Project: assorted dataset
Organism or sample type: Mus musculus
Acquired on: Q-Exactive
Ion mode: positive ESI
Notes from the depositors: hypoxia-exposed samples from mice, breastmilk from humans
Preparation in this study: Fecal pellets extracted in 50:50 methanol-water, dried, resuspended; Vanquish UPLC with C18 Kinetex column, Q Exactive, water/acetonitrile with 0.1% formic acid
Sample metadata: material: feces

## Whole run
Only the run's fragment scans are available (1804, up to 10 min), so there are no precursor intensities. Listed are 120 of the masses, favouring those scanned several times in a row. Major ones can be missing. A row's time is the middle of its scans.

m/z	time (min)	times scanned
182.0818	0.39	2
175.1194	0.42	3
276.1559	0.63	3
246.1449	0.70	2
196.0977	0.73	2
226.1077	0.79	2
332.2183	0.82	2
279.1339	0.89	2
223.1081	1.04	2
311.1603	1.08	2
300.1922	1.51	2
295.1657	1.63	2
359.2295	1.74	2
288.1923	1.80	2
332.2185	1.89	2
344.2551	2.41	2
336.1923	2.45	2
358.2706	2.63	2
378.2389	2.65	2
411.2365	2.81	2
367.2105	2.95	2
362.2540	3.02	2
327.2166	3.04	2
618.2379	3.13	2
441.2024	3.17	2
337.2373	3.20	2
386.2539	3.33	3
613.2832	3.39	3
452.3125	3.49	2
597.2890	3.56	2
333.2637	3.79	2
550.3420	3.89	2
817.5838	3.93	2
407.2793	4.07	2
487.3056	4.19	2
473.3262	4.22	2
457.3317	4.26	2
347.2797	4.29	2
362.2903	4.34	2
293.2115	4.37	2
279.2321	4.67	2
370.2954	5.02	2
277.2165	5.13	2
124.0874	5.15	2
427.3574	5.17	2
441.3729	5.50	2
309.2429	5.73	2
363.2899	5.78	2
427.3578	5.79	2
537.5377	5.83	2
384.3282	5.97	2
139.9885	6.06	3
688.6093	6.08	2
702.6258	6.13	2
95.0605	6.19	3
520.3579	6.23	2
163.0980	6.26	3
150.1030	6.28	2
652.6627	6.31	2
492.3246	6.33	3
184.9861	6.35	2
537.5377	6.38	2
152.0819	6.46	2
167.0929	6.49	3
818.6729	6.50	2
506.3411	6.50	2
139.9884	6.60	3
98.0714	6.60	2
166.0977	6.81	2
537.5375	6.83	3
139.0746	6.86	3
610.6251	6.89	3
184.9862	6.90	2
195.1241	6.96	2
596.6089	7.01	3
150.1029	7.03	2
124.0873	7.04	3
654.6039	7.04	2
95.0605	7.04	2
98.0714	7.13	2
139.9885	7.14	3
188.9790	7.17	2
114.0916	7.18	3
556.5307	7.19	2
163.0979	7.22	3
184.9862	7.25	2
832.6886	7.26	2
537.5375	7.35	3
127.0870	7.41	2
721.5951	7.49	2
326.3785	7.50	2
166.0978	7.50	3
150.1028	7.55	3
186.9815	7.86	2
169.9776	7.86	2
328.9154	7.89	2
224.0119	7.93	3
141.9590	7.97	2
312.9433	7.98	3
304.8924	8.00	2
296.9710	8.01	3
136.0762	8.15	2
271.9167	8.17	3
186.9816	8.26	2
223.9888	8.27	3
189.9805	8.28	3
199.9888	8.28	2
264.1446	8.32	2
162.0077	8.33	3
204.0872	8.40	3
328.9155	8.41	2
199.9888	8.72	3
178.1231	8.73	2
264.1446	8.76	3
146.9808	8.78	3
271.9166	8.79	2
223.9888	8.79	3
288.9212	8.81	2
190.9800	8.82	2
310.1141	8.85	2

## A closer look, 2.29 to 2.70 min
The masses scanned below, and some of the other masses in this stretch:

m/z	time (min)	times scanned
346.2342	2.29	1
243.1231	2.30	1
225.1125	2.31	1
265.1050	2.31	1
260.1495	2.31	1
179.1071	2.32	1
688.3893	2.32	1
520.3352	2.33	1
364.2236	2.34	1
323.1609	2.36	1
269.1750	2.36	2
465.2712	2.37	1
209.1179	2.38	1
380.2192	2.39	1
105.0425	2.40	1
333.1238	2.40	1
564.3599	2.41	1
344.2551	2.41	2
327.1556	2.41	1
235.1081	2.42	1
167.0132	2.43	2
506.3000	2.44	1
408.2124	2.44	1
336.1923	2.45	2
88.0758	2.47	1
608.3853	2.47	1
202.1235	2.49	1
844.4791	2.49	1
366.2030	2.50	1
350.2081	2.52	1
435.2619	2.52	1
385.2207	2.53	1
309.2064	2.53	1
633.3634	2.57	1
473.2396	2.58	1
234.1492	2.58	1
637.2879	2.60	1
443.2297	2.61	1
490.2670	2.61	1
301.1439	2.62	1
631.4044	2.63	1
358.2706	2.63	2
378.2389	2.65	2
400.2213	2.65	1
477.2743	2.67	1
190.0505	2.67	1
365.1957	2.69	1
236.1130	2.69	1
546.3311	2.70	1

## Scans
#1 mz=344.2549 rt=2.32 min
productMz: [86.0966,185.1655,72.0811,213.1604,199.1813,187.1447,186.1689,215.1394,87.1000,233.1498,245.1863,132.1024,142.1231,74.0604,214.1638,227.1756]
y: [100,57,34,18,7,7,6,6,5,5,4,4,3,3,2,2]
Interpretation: Likely formula C17H33N3O4 ([M+H]+, ion C17H34N3O4+).
Possible structures for C17H33N3O4 [M+H]+ (probability):
- Val-Ile-Ile, CCC(C)C(NC(=O)C(NC(=O)C(N)C(C)C)C(C)CC)C(=O)O, p=6%
- Val-Ile-Leu, CCC(C)C(NC(=O)C(N)C(C)C)C(=O)NC(CC(C)C)C(=O)O, p=4%
- Val-Leu-Ile, CCC(C)C(NC(=O)C(CC(C)C)NC(=O)C(N)C(C)C)C(=O)O, p=3%
- none of these, p=87%
Fragment ions:
- 245.1863 C12H25N2O3+
- 233.1498 C10H21N2O4+
- 215.1394 C10H19N2O3+
- 213.1604 C11H21N2O2+
- 199.1813 C11H23N2O+
- 187.1447 C9H19N2O2+
- 185.1655 C10H21N2O+
- 86.0966 C5H12N+
- 72.0811 C4H10N+

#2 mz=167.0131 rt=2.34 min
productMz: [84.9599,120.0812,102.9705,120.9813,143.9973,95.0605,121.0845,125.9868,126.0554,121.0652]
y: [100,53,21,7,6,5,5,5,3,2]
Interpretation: Likely calcium adduct ion: CaC5H7N2O2+.

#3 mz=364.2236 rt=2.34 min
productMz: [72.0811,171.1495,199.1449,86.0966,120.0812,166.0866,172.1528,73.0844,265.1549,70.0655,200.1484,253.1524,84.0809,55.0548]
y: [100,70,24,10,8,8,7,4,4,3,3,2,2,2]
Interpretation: Likely Val-Val-Phe, CC(C)C(N)C(=O)NC(C(=O)NC(Cc1ccccc1)C(=O)O)C(C)C or a close isomer (C19H29N3O4, [M+H]+). Likely class: Polypeptides.
Fragment ions:
- 199.1449 C10H19N2O2+
- 171.1495 C9H19N2O+
- 166.0866 C9H12NO2+
- 120.0812 C8H10N+
- 86.0966 C5H12N+
- 72.0811 C4H10N+

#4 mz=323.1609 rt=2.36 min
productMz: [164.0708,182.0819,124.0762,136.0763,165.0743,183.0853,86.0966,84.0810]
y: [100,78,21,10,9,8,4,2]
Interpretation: Tentative composition C16H23N2O5+.
Fragment ions:
- 182.0819 C9H12NO3+
- 164.0708 C9H10NO2+
- 136.0763 C8H10NO+
- 124.0762 C7H10NO+
- 86.0966 C5H12N+

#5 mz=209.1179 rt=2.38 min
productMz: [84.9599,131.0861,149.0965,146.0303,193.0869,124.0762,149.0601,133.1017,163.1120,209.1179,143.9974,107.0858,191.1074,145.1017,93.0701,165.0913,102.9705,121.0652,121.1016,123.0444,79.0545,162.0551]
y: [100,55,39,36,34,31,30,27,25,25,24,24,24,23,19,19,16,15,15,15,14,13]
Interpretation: The ion is C12H17O3+.
Fragment ions:
- 209.1179 precursor
- 193.0869 C11H13O3+
- 191.1074 C12H15O2+
- 165.0913 C10H13O2+
- 163.1120 C11H15O+
- 149.0965 C10H13O+
- 149.0601 C9H9O2+
- 145.1017 C11H13+
- 133.1017 C10H13+
- 131.0861 C10H11+
- 123.0444 C7H7O2+
- 121.1016 C9H13+
- 121.0652 C8H9O+
- 107.0858 C8H11+
- 93.0701 C7H9+
- 79.0545 C6H7+

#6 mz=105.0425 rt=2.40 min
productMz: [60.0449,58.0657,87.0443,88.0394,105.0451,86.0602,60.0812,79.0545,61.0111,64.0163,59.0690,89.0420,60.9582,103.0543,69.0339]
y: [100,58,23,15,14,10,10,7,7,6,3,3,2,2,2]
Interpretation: The ion is C4H6N2Na+. This ion alone may not settle the call. Much of the strong signal is not assigned to this ion.

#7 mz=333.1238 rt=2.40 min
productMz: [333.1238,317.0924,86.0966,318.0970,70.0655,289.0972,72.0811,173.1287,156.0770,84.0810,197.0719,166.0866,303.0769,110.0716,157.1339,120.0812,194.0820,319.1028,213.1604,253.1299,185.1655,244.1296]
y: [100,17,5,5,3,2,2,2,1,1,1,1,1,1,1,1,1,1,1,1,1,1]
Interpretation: Likely formula C20H16N2O3 ([M+H]+, ion C20H17N2O3+).
Fragment ions:
- 333.1238 precursor
- 317.0924 C19H13N2O3+
- 303.0769 C18H11N2O3+
- 289.0972 C18H13N2O2+
- 197.0719 C12H9N2O+
- 194.0820 C10H12NO3+
- 120.0812 C8H10N+
- 70.0655 C4H8N+

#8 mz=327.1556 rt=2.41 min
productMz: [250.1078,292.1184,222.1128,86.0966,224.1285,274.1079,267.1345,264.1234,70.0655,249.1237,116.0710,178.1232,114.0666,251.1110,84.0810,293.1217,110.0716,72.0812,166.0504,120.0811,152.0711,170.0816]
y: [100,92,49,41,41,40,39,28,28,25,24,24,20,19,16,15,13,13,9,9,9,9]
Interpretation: Precursor loses H2O + NH3 to 292.1184, C2H4O2 to 267.1345. Candidate ion formulas, none certain: C15H23N2O6+, score 0.90. The first would be C15H22N2O6 as [M+H]+. If C15H23N2O6+: fragment formulas: 292.1184 C15H18NO5+, 274.1079 C15H16NO4+, 267.1345 C13H19N2O4+, 264.1234 C14H18NO4+, 250.1078 C13H16NO4+, 249.1237 C13H17N2O3+, 224.1285 C12H18NO3+, 222.1128 C12H16NO3+, 178.1232 C11H16NO+, 170.0816 C8H12NO3+, 166.0504 C8H8NO3+, 152.0711 C8H10NO2+, 120.0811 C8H10N+, 116.0710 C5H10NO2+, 86.0966 C5H12N+, 84.0810 C5H10N+, 72.0812 C4H10N+, 70.0655 C4H8N+. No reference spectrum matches.

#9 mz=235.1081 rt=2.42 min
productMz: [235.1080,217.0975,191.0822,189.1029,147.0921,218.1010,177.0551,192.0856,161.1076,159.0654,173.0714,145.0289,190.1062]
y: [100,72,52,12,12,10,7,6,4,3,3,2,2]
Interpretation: [M+H]+ of C12H14N2O3; best candidate, uncertain: 4-(2-hydroxyethyl)-6,7-dimethyl-1H-quinoxaline-2,3-dione, Cc1cc2[nH]c(=O)c(=O)n(CCO)c2cc1C.
Possible structures for C12H14N2O3 [M+H]+ (probability):
- 4-(2-hydroxyethyl)-6,7-dimethyl-1H-quinoxaline-2,3-dione, Cc1cc2[nH]c(=O)c(=O)n(CCO)c2cc1C, p=56%
- none of these, p=44%
Fragment ions:
- 235.1080 precursor
- 217.0975 C12H13N2O2+
- 191.0822 C10H11N2O2+
- 189.1029 C11H13N2O+
- 177.0551 C10H9O3+
- 173.0714 C10H9N2O+
- 161.1076 C10H13N2+
- 147.0921 C9H11N2+

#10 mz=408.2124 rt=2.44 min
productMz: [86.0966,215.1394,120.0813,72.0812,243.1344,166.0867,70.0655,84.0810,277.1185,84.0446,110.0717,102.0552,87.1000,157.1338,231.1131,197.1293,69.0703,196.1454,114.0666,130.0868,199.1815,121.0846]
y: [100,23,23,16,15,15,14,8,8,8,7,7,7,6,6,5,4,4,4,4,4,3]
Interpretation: Tentatively Ile-Glu-Phe, CCC(C)C(N)C(=O)NC(CCC(=O)O)C(=O)NC(Cc1ccccc1)C(=O)O or a related isomer (C20H29N3O6, [M+H]+).
Possible structures for C20H29N3O6 [M+H]+ (probability):
- Ile-Glu-Phe, CCC(C)C(N)C(=O)NC(CCC(=O)O)C(=O)NC(Cc1ccccc1)C(=O)O, p=34%
- Leu-Glu-Phe, CC(C)CC(N)C(=O)NC(CCC(=O)O)C(=O)NC(Cc1ccccc1)C(=O)O, p=9%
- Glu-Ile-Phe, CCC(C)C(NC(=O)C(N)CCC(=O)O)C(=O)NC(Cc1ccccc1)C(=O)O, p=4%
- none of these, p=53%
Fragment ions:
- 277.1185 C14H17N2O4+
- 243.1344 C11H19N2O4+
- 231.1131 C13H15N2O2+
- 215.1394 C10H19N2O3+
- 197.1293 C10H17N2O2+
- 196.1454 C10H18N3O+
- 166.0867 C9H12NO2+
- 157.1338 C8H17N2O+
- 120.0813 C8H10N+
- 114.0666 C4H8N3O+
- 110.0717 C5H8N3+
- 102.0552 C4H8NO2+
- 86.0966 C5H12N+
- 84.0810 C5H10N+
- 84.0446 C4H6NO+
- 72.0812 C4H10N+
- 70.0655 C4H8N+
- 69.0703 C5H9+

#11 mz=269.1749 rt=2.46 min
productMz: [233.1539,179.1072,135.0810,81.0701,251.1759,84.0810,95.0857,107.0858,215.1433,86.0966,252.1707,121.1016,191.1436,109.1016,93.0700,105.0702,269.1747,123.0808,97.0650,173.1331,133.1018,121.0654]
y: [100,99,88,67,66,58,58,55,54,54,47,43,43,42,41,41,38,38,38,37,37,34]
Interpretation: Precursor loses 2 H2O to 233.1539, 3 H2O to 215.1433. Low-mass fragments fit 135.0810 C9H11O+, 133.1018 C10H13+, 123.0808 C8H11O+, 121.1016 C9H13+, 121.0654 C8H9O+, 109.1016 C8H13+, 107.0858 C8H11+, 105.0702 C8H9+, 97.0650 C6H9O+, 95.0857 C7H11+, 93.0700 C7H9+, 86.0966 C5H12N+, 84.0810 C5H10N+, 81.0701 C6H9+. Formula: undetermined. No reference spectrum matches.

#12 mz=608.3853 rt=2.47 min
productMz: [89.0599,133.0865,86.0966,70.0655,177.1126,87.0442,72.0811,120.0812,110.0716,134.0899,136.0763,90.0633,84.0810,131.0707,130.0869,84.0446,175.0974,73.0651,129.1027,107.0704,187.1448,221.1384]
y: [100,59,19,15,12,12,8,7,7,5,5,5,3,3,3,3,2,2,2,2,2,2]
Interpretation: [M+NH4]+ of C26H54O14; best candidate, uncertain: HO-PEG13-OH, OCCOCCOCCOCCOCCOCCOCCOCCOCCOCCOCCOCCOCCO.
Possible structures for C26H54O14 [M+NH4]+ (probability):
- HO-PEG13-OH, OCCOCCOCCOCCOCCOCCOCCOCCOCCOCCOCCOCCOCCO, p=69%
- none of these, p=31%
Fragment ions:
- 177.1126 C8H17O4+
- 133.0865 C6H13O3+
- 89.0599 C4H9O2+
- 87.0442 C4H7O2+

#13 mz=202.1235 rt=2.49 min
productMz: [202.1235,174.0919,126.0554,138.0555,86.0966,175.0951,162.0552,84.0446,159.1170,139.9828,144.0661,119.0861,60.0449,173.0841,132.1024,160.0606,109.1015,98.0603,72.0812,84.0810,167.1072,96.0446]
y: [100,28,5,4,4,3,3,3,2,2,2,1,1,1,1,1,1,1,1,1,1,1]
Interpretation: Likely formula C13H15NO ([M+H]+, ion C13H16NO+).
Fragment ions:
- 202.1235 precursor
- 174.0919 C11H12NO+
- 159.1170 C12H15+
- 119.0861 C9H11+
- 86.0966 C5H12N+
- 84.0446 C4H6NO+
- 60.0449 C2H6NO+

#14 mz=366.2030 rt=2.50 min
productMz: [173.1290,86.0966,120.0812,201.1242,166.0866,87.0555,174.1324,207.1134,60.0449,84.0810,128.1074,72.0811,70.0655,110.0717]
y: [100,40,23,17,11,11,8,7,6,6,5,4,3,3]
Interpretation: Tentatively Ser-Leu-Phe, CC(C)CC(NC(=O)C(N)CO)C(=O)NC(Cc1ccccc1)C(=O)O or a related isomer (C18H27N3O5, [M+H]+).
Possible structures for C18H27N3O5 [M+H]+ (probability):
- Ser-Leu-Phe, CC(C)CC(NC(=O)C(N)CO)C(=O)NC(Cc1ccccc1)C(=O)O, p=26%
- Ser-Ile-Phe, CCC(C)C(NC(=O)C(N)CO)C(=O)NC(Cc1ccccc1)C(=O)O, p=7%
- none of these, p=67%
Fragment ions:
- 207.1134 C11H15N2O2+
- 201.1242 C9H17N2O3+
- 173.1290 C8H17N2O2+
- 166.0866 C9H12NO2+
- 128.1074 C7H14NO+
- 120.0812 C8H10N+
- 87.0555 C3H7N2O+
- 86.0966 C5H12N+
- 84.0810 C5H10N+
- 60.0449 C2H6NO+

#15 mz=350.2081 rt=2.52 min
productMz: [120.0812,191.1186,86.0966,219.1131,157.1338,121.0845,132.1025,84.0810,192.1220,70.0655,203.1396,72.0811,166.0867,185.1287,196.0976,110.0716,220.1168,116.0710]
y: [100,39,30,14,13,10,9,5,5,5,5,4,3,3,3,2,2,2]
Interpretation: Likely formula C18H27N3O4 ([M+H]+, ion C18H28N3O4+).
Possible structures for C18H27N3O4 [M+H]+ (probability):
- Ala-Phe-Leu, CC(C)CC(NC(=O)C(Cc1ccccc1)NC(=O)C(C)N)C(=O)O, p=16%
- Ala-Phe-Ile, CCC(C)C(NC(=O)C(Cc1ccccc1)NC(=O)C(C)N)C(=O)O, p=12%
- none of these, p=72%
Fragment ions:
- 219.1131 C12H15N2O2+
- 203.1396 C9H19N2O3+
- 191.1186 C11H15N2O+
- 157.1338 C8H17N2O+
- 132.1025 C6H14NO2+
- 120.0812 C8H10N+
- 86.0966 C5H12N+
- 84.0810 C5H10N+
- 70.0655 C4H8N+

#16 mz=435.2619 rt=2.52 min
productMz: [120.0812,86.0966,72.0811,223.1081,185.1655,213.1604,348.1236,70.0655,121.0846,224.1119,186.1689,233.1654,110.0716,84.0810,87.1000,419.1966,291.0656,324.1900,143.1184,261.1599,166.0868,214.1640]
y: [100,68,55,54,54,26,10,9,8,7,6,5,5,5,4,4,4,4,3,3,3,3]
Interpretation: Likely formula C22H34N4O5 ([M+H]+, ion C22H35N4O5+).
Possible structures for C22H34N4O5 [M+H]+ (probability):
- CC(C)CC(NC(=O)C(N)C(C)C)C(=O)NC(Cc1ccccc1)C(=O)NCC(=O)O (in silico), p=12%
- CCC(C)C(NC(=O)C(N)C(C)C)C(=O)NC(Cc1ccccc1)C(=O)NCC(=O)O (in silico), p=3%
- none of these, p=85%
Fragment ions:
- 233.1654 C14H21N2O+
- 223.1081 C11H15N2O3+
- 213.1604 C11H21N2O2+
- 185.1655 C10H21N2O+
- 120.0812 C8H10N+
- 110.0716 C5H8N3+
- 86.0966 C5H12N+
- 84.0810 C5H10N+
- 72.0811 C4H10N+
- 70.0655 C4H8N+

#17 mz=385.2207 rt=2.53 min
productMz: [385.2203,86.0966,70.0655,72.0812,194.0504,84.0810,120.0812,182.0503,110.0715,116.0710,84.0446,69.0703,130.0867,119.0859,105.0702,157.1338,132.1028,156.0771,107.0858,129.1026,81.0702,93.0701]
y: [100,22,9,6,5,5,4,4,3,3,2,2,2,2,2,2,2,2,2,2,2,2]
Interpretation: Low-mass fragments fit 157.1338 C8H17N2O+, 156.0771 C6H10N3O2+, 132.1028 C6H14NO2+, 130.0867 C6H12NO2+, 129.1026 C6H13N2O+, 120.0812 C8H10N+, 119.0859 C9H11+, 116.0710 C5H10NO2+, 110.0715 C5H8N3+, 107.0858 C8H11+, 105.0702 C8H9+, 93.0701 C7H9+, 86.0966 C5H12N+, 84.0810 C5H10N+, 84.0446 C4H6NO+, 81.0702 C6H9+, 72.0812 C4H10N+, 70.0655 C4H8N+, 69.0703 C5H9+. Formula: undetermined. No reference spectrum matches.

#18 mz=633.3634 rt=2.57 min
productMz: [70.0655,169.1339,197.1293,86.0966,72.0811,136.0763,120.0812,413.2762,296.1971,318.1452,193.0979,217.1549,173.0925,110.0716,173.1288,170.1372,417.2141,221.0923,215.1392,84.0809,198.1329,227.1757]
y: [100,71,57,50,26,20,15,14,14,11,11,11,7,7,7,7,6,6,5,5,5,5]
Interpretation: Likely formula C31H48N6O8 ([M+H]+, ion C31H49N6O8+).
Possible structures for C31H48N6O8 [M+H]+ (probability):
- CC(C)C(NC(=O)C(NC(=O)C(NC(=O)C1CCCN1C(=O)C(Cc1ccc(O)cc1)NC(=O)CN)C(C)C)C(C)C)C(=O)O (in silico), p=22%
- none of these, p=78%
Fragment ions:
- 417.2141 C21H29N4O5+
- 413.2762 C20H37N4O5+
- 318.1452 C16H20N3O4+
- 296.1971 C15H26N3O3+
- 227.1757 C12H23N2O2+
- 221.0923 C11H13N2O3+
- 217.1549 C10H21N2O3+
- 215.1392 C10H19N2O3+
- 197.1293 C10H17N2O2+
- 193.0979 C10H13N2O2+
- 173.1288 C8H17N2O2+
- 173.0925 C7H13N2O3+
- 169.1339 C9H17N2O+
- 136.0763 C8H10NO+
- 120.0812 C8H10N+
- 110.0716 C5H8N3+
- 86.0966 C5H12N+
- 84.0809 C5H10N+
- 72.0811 C4H10N+
- 70.0655 C4H8N+

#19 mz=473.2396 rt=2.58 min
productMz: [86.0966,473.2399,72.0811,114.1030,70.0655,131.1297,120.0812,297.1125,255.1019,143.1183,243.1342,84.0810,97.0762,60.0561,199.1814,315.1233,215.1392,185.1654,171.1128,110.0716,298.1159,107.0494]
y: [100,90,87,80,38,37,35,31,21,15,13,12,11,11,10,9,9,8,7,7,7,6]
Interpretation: The ion is C24H33N4O6+. This ion alone may not settle the call.
Fragment ions:
- 473.2399 precursor
- 315.1233 C18H19O5+
- 297.1125 C18H17O4+
- 255.1019 C16H15O3+
- 243.1342 C11H19N2O4+
- 215.1392 C10H19N2O3+
- 199.1814 C11H23N2O+
- 185.1654 C10H21N2O+
- 171.1128 C8H15N2O2+
- 143.1183 C7H15N2O+
- 131.1297 C5H15N4+
- 120.0812 C8H10N+
- 114.1030 C5H12N3+
- 110.0716 C5H8N3+
- 107.0494 C7H7O+
- 97.0762 C5H9N2+
- 86.0966 C5H12N+
- 84.0810 C5H10N+
- 72.0811 C4H10N+
- 70.0655 C4H8N+

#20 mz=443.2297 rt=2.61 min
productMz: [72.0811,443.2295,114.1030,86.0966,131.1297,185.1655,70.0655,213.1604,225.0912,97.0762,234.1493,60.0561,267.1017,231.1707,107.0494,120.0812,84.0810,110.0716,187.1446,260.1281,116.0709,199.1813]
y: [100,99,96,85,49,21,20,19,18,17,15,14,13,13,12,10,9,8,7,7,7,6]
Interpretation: Likely formula C23H30N4O5 ([M+H]+, ion C23H31N4O5+).
Fragment ions:
- 443.2295 precursor
- 267.1017 C17H15O3+
- 260.1281 C15H18NO3+
- 234.1493 C14H20NO2+
- 231.1707 C11H23N2O3+
- 225.0912 C15H13O2+
- 213.1604 C11H21N2O2+
- 199.1813 C11H23N2O+
- 187.1446 C9H19N2O2+
- 185.1655 C10H21N2O+
- 131.1297 C5H15N4+
- 120.0812 C8H10N+
- 116.0709 C5H10NO2+
- 114.1030 C5H12N3+
- 110.0716 C5H8N3+
- 107.0494 C7H7O+
- 97.0762 C5H9N2+
- 86.0966 C5H12N+
- 84.0810 C5H10N+
- 72.0811 C4H10N+
- 70.0655 C4H8N+

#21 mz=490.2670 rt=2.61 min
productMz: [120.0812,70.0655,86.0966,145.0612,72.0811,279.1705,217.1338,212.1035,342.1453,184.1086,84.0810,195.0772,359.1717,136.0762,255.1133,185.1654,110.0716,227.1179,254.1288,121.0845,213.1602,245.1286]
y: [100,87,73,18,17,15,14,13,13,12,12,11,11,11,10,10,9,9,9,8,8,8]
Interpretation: Likely formula C24H35N5O6 ([M+H]+, ion C24H36N5O6+).
Possible structures for C24H35N5O6 [M+H]+ (probability):
- CC(C)CC(NC(=O)C(Cc1ccccc1)NC(=O)C1CCCN1C(=O)C(N)CC(N)=O)C(=O)O (in silico), p=8%
- CCC(C)C(NC(=O)C(Cc1ccccc1)NC(=O)C1CCCN1C(=O)C(N)CC(N)=O)C(=O)O (in silico), p=6%
- none of these, p=86%
Fragment ions:
- 359.1717 C18H23N4O4+
- 342.1453 C18H20N3O4+
- 279.1705 C15H23N2O3+
- 255.1133 C15H15N2O2+
- 254.1288 C15H16N3O+
- 245.1286 C14H17N2O2+
- 227.1179 C14H15N2O+
- 217.1338 C13H17N2O+
- 213.1602 C11H21N2O2+
- 212.1035 C9H14N3O3+
- 195.0772 C9H11N2O3+
- 185.1654 C10H21N2O+
- 184.1086 C8H14N3O2+
- 145.0612 C5H9N2O3+
- 136.0762 C8H10NO+
- 120.0812 C8H10N+
- 110.0716 C5H8N3+
- 86.0966 C5H12N+
- 84.0810 C5H10N+
- 72.0811 C4H10N+
- 70.0655 C4H8N+

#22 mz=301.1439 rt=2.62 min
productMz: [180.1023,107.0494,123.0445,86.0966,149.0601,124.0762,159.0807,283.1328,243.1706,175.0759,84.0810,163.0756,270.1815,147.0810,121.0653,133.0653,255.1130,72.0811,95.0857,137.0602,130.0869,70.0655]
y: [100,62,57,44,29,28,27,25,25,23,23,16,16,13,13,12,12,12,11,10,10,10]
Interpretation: Precursor loses H2O to 283.1328. Low-mass fragments fit 130.0869 C6H12NO2+, 124.0762 C7H10NO+, 123.0445 C7H7O2+, 121.0653 C8H9O+, 107.0494 C7H7O+, 95.0857 C7H11+, 86.0966 C5H12N+, 84.0810 C5H10N+, 72.0811 C4H10N+, 70.0655 C4H8N+. Formula: undetermined. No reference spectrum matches.

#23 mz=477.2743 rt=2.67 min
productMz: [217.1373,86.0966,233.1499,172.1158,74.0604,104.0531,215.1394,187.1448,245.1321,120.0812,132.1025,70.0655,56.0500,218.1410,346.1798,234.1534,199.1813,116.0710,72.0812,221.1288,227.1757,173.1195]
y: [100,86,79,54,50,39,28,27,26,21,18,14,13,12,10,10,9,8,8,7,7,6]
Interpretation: Tentatively CCC(C)C(NC(=O)C(N)CCSC)C(=O)NC(C(=O)NC(CC(C)C)C(=O)O)C(C)O or a related isomer (C21H40N4O6S, [M+H]+).
Fragment ions:
- 346.1798 C15H28N3O4S+
- 233.1499 C10H21N2O4+
- 227.1757 C12H23N2O2+
- 221.1288 C12H17N2O2+
- 217.1373 C10H21N2OS+
- 215.1394 C10H19N2O3+
- 199.1813 C11H23N2O+
- 187.1448 C9H19N2O2+
- 172.1158 C9H18NS+
- 132.1025 C6H14NO2+
- 120.0812 C8H10N+
- 116.0710 C5H10NO2+
- 104.0531 C4H10NS+
- 86.0966 C5H12N+
- 74.0604 C3H8NO+
- 72.0812 C4H10N+
- 70.0655 C4H8N+
- 56.0500 C3H6N+

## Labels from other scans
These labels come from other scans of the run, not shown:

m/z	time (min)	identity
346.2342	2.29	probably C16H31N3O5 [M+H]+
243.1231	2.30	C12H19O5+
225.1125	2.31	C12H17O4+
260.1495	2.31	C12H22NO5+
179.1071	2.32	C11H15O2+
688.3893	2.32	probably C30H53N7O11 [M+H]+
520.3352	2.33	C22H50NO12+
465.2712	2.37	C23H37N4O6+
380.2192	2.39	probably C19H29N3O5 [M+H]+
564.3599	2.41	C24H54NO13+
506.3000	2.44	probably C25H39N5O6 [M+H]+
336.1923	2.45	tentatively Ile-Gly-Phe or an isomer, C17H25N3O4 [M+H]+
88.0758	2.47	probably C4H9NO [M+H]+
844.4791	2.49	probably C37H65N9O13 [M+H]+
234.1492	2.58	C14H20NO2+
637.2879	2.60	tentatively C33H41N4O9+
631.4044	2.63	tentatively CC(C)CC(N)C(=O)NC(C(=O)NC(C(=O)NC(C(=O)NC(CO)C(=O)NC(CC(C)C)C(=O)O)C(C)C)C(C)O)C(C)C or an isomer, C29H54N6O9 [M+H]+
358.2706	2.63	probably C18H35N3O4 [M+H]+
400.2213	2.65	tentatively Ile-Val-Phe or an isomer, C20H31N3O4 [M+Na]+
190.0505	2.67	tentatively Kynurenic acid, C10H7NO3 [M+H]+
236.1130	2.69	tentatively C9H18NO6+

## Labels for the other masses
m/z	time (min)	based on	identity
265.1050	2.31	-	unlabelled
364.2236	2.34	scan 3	likely Val-Val-Phe or an isomer, C19H29N3O4 [M+H]+
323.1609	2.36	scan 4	tentatively C16H23N2O5+
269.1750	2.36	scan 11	unlabelled
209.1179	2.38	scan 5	C12H17O3+
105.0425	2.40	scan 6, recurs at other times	probably C4H6N2Na+ (the spectrum may be mixed) (perhaps background, or a peak's tail)
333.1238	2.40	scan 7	probably C20H16N2O3 [M+H]+
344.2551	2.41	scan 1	probably C17H33N3O4 [M+H]+
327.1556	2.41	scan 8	unlabelled
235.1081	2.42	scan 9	tentatively 4-(2-hydroxyethyl)-6,7-dimethyl-1H-quinoxaline-2,3-dione, C12H14N2O3 [M+H]+
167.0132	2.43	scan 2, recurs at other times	probably a calcium adduct ion (perhaps background, or a peak's tail)
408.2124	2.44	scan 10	tentatively Ile-Glu-Phe or an isomer, C20H29N3O6 [M+H]+
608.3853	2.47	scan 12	tentatively HO-PEG13-OH, C26H54O14 [M+NH4]+, usually a lab contaminant
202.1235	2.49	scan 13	probably C13H15NO [M+H]+
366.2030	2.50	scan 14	tentatively Ser-Leu-Phe or an isomer, C18H27N3O5 [M+H]+
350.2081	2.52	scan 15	probably C18H27N3O4 [M+H]+
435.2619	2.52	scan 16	probably C22H34N4O5 [M+H]+
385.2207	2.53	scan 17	unlabelled
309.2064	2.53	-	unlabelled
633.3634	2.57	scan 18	probably C31H48N6O8 [M+H]+
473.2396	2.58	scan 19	probably C24H33N4O6+
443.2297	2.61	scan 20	probably C23H30N4O5 [M+H]+
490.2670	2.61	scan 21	probably C24H35N5O6 [M+H]+
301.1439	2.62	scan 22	unlabelled
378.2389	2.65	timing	probably [M+H]+ of the molecule that gives 400.2213 (tentatively Ile-Val-Phe or an isomer)
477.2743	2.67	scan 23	tentatively CCC(C)C(NC(=O)C(N)CCSC)C(=O)NC(C(=O)NC(CC(C)C)C(=O)O)C(C)O or an isomer, C21H40N4O6S [M+H]+
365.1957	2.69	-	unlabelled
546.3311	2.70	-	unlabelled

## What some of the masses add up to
- At 2.65 min, 2 masses probably come from one molecule, tentatively Ile-Val-Phe or an isomer (C20H31N3O4): 400.2213 [M+Na]+ and 378.2389 [M+H]+.